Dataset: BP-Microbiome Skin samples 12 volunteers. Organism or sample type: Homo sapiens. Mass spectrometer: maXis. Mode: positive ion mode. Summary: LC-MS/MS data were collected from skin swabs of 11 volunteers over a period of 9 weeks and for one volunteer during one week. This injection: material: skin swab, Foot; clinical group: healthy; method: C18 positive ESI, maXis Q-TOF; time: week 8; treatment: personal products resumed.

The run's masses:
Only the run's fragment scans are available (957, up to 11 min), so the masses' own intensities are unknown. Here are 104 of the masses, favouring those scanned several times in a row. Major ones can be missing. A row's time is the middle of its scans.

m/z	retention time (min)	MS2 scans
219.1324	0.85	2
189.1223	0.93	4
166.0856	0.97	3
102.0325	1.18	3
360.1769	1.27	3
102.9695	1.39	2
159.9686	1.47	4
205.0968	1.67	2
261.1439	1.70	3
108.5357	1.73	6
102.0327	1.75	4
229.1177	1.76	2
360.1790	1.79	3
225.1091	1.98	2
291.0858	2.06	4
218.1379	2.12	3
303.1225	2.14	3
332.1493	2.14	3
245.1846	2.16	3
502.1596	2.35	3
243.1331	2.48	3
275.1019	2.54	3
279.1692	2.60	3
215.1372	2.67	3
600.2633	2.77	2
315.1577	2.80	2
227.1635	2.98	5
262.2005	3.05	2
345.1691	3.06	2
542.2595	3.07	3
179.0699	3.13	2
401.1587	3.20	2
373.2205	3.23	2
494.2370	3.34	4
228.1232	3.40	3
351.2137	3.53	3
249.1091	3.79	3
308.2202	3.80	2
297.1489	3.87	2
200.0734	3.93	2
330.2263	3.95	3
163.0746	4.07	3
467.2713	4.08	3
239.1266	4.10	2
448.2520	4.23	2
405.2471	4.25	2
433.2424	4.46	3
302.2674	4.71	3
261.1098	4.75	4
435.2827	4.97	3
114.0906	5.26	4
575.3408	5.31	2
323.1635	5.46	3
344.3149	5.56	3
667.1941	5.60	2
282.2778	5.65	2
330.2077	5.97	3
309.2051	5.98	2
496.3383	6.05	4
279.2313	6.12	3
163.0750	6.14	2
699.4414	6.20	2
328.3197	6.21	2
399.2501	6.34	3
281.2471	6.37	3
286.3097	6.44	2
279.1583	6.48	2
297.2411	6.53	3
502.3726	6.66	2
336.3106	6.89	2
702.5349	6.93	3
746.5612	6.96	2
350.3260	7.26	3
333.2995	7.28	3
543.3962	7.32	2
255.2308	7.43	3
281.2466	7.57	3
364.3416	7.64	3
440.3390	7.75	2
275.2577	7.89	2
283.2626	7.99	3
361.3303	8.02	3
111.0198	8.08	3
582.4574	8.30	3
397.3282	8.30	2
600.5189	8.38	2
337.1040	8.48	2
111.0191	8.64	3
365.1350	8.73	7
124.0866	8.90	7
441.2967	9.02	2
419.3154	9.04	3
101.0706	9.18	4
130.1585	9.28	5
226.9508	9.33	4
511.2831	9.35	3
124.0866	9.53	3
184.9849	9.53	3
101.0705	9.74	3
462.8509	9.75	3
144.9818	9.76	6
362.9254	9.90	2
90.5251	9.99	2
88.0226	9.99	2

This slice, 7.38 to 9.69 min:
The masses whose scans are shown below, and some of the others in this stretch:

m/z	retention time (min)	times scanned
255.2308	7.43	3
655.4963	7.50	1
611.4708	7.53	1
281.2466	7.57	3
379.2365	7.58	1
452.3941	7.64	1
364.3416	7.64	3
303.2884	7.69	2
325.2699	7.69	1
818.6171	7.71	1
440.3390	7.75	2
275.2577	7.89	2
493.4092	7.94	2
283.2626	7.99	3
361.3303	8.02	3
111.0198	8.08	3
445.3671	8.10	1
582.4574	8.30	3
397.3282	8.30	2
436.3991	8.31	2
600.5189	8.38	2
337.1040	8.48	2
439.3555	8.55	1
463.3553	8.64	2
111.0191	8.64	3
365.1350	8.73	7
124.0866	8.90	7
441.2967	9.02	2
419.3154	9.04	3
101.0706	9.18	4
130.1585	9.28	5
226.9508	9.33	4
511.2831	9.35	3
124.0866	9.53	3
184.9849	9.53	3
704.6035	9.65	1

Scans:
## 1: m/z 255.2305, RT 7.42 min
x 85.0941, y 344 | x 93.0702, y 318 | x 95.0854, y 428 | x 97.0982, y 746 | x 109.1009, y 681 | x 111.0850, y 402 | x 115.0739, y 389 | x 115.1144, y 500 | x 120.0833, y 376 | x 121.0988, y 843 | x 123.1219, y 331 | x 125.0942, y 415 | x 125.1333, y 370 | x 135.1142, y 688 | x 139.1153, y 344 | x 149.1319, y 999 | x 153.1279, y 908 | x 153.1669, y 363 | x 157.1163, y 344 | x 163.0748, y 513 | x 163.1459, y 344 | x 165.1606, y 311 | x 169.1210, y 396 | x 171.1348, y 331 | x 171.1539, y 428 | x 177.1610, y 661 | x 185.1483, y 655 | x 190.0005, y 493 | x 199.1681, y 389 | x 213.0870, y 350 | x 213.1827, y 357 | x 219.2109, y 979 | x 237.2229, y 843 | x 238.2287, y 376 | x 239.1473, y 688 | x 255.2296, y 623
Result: The ion is C16H31O2+. Much of the strong signal is not assigned to this ion.

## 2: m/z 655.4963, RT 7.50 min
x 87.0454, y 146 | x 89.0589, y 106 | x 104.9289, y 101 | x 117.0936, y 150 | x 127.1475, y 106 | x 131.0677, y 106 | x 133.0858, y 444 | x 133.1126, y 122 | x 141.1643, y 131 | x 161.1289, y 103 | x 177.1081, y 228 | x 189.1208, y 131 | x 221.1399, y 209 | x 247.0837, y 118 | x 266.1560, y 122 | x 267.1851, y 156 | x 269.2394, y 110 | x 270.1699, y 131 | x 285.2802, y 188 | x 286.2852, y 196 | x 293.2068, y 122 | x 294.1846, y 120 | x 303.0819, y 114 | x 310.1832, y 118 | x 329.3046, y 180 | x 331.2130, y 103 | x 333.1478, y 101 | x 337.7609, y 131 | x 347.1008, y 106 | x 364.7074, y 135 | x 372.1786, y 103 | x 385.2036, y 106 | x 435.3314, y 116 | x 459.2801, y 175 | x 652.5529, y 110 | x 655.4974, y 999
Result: Ion formula probably C34H71O11+. This scan alone may not settle the call.

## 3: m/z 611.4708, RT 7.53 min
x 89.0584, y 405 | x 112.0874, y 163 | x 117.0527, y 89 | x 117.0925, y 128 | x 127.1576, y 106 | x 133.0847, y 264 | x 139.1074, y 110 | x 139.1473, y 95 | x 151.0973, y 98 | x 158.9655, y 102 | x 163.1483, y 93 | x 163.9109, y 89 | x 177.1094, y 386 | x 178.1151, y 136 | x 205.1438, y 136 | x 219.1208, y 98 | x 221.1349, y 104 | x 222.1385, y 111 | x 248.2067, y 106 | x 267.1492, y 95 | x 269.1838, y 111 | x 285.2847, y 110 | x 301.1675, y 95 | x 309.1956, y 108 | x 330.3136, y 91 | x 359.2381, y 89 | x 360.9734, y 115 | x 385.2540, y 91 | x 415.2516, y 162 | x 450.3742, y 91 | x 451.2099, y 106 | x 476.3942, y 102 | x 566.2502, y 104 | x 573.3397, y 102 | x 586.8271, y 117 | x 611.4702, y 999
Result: Ion formula probably C32H67O10+. This scan alone may not settle the call.

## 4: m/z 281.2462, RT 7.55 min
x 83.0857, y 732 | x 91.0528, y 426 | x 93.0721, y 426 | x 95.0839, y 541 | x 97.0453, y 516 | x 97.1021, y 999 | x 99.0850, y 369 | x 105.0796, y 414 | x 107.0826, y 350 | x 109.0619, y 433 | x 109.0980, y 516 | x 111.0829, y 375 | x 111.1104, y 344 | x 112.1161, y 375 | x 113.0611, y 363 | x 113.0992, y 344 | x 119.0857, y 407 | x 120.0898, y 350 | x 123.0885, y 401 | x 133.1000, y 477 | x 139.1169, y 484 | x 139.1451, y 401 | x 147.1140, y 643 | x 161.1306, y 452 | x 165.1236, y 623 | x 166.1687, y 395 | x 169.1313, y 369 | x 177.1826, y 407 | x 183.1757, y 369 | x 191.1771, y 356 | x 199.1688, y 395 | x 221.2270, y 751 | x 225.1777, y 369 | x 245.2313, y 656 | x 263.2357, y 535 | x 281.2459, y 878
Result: Ion formula probably C18H33O2+. Much of the strong signal is not assigned to this ion.

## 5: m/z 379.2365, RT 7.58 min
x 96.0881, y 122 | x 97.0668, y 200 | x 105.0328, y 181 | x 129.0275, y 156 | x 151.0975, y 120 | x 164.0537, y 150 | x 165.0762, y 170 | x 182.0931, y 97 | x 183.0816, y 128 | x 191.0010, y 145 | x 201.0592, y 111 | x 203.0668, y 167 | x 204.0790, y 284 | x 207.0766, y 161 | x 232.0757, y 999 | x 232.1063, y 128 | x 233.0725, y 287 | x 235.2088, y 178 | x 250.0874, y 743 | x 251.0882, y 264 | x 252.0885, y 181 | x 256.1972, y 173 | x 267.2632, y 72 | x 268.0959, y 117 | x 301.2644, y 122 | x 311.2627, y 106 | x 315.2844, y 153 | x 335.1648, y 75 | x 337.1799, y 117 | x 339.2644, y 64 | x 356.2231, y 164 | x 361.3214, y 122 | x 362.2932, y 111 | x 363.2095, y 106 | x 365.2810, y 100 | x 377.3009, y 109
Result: Ion formula probably C24H31N2O2+. Much of the strong signal is not assigned to this ion.

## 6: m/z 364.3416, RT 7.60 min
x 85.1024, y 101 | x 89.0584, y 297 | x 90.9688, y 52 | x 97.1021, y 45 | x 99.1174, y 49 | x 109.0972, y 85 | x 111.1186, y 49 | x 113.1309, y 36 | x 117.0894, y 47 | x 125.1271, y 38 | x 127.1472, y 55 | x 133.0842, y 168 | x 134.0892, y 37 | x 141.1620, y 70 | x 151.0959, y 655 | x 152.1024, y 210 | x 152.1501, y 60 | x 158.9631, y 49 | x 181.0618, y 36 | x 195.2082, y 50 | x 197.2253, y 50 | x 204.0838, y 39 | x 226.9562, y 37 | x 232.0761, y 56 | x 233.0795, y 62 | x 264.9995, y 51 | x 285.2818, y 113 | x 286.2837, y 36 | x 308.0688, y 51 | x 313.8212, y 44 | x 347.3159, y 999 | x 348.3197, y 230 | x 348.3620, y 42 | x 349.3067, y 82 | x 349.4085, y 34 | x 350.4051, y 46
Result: Ion formula probably C20H46NO4+. This scan alone may not settle the call.
Chance of each structure for C20H42O4 [M+NH4]+:
- 2-[2-(2-tetradecoxyethoxy)ethoxy]ethanol, CCCCCCCCCCCCCCOCCOCCOCCO (24%)
- none of these (76%)
Peaks:
- 347.3159 = C20H43O4+
- 197.2253 = C14H29+
- 151.0959 = C6H15O4+
- 127.1472 = C9H19+
- 117.0894 = C6H13O2+
- 99.1174 = C7H15+
- 97.1021 = C7H13+
- 85.1024 = C6H13+

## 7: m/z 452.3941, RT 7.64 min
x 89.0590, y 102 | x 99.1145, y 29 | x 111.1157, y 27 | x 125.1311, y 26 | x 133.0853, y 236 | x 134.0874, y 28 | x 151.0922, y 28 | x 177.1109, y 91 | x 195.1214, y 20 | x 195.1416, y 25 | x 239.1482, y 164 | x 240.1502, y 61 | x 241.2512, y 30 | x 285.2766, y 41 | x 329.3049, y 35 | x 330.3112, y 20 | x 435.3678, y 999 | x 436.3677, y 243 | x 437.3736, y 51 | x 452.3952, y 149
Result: [M+NH4]+ of C24H50O6; a weak lead is CCCCCCCCCCCCCCOCCOCCOCCOCCOCCO or something close to it.
Peaks:
- 452.3952 = precursor
- 435.3678 = C24H51O6+
- 239.1482 = C10H23O6+

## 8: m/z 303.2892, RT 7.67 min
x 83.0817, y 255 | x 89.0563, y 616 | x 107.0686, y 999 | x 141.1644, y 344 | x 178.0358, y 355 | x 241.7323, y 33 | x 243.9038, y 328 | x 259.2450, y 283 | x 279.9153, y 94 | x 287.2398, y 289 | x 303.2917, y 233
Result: The ion is C18H39O3+. This scan alone may not settle the call. Much of the strong signal is not assigned to this ion.

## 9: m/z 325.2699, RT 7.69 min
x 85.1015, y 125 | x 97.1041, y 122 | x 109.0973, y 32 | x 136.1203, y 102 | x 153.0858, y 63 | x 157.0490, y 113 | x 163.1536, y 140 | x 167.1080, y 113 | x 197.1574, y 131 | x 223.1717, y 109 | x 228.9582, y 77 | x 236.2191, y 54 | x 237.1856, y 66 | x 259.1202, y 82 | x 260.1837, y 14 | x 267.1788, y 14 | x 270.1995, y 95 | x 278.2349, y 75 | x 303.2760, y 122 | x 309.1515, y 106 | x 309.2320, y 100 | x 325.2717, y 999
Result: Ion formula probably C18H38NaO3+. Another ion of the same compound would help confirm this.

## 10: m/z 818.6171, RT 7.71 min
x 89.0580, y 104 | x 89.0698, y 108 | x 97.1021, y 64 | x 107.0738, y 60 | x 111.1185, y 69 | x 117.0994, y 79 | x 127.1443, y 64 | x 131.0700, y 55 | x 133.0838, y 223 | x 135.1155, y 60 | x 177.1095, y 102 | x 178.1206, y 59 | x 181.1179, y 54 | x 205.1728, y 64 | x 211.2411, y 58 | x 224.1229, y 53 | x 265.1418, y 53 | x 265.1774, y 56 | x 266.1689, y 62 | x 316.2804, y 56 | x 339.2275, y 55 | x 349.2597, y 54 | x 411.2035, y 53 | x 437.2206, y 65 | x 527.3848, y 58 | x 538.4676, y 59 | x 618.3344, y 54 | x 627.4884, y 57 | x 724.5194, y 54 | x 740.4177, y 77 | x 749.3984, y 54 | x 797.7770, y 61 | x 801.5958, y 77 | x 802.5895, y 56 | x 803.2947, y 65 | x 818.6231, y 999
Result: Low-mass fragments fit 97.1021 C7H13+, 89.0698 C3H9N2O+.

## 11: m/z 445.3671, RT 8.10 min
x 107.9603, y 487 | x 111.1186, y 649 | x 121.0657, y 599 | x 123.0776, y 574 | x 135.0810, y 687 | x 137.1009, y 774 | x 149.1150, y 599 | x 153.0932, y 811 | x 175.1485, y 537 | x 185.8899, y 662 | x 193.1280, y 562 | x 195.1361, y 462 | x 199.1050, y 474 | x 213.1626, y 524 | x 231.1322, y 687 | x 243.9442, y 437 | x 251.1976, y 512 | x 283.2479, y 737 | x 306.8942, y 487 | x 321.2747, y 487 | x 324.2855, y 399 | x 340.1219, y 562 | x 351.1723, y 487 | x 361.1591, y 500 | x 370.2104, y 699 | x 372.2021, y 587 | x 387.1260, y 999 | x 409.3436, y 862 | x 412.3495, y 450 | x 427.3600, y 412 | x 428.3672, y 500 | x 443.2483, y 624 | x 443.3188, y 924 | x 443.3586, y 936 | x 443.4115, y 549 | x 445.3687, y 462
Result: Ion formula probably C29H49O3+. Much of the strong signal is not assigned to this ion.

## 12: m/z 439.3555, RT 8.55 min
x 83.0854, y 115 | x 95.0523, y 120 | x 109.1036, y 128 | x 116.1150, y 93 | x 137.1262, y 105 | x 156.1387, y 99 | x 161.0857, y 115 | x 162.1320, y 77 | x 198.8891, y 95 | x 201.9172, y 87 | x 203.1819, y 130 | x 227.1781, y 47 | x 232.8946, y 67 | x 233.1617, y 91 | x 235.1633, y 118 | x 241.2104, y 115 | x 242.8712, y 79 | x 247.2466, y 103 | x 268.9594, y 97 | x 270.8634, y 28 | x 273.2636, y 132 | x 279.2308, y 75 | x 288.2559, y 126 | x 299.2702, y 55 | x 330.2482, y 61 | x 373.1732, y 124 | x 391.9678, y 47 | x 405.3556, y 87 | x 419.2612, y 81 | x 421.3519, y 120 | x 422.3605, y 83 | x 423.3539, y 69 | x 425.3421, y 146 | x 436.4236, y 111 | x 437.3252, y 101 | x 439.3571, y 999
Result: Ion formula probably C30H47O2+. This spectrum alone may not be enough to confirm it. Much of the strong signal is not assigned to this ion.

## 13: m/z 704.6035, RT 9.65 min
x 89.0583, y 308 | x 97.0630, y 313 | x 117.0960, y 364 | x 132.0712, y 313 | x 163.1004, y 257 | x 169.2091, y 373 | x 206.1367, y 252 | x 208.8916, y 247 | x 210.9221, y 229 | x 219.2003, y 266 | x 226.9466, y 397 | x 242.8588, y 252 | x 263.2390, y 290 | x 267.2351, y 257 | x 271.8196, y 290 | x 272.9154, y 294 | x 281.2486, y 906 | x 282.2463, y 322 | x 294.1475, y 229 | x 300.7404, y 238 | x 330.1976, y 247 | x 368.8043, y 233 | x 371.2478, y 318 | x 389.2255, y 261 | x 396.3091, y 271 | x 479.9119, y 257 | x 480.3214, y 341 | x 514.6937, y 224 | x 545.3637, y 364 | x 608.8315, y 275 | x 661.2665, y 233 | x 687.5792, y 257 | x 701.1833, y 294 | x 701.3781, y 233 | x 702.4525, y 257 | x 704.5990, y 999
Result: Neutral losses: NH3 to 687.5792. Low-mass fragments fit 89.0583 C4H9O2+. Often a marker: 89.0583 (polyethylene glycol unit); isomers are possible.

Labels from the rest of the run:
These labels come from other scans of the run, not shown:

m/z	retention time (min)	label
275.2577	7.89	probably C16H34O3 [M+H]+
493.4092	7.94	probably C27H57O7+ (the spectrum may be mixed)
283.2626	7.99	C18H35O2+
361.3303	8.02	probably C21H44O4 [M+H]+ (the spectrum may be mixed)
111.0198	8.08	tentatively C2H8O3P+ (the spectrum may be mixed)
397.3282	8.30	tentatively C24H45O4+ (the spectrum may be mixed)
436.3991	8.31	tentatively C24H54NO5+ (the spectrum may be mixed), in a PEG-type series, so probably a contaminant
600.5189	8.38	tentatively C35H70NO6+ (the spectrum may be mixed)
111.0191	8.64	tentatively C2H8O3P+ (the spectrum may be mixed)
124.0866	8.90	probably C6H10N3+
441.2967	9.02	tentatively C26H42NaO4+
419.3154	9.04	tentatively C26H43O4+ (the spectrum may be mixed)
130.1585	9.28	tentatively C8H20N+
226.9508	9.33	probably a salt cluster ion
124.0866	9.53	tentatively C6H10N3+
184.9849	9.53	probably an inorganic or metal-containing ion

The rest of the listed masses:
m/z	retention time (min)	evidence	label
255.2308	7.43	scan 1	probably C16H31O2+ (the spectrum may be mixed)
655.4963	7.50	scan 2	tentatively C34H71O11+
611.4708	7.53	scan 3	tentatively C32H67O10+
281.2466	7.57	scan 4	tentatively C18H33O2+ (the spectrum may be mixed)
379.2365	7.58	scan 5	tentatively C24H31N2O2+ (the spectrum may be mixed)
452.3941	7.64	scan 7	tentatively CCCCCCCCCCCCCCOCCOCCOCCOCCOCCO or an isomer, C24H50O6 [M+NH4]+, usually a lab contaminant
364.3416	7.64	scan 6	tentatively C20H46NO4+
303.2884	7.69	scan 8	probably C18H39O3+ (the spectrum may be mixed)
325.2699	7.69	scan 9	tentatively C18H38NaO3+
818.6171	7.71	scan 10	no label
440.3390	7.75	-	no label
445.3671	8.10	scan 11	tentatively C29H49O3+ (the spectrum may be mixed)
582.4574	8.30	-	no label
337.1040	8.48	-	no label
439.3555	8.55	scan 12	tentatively C30H47O2+ (the spectrum may be mixed)
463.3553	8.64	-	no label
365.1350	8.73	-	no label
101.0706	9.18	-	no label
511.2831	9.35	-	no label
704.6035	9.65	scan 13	no label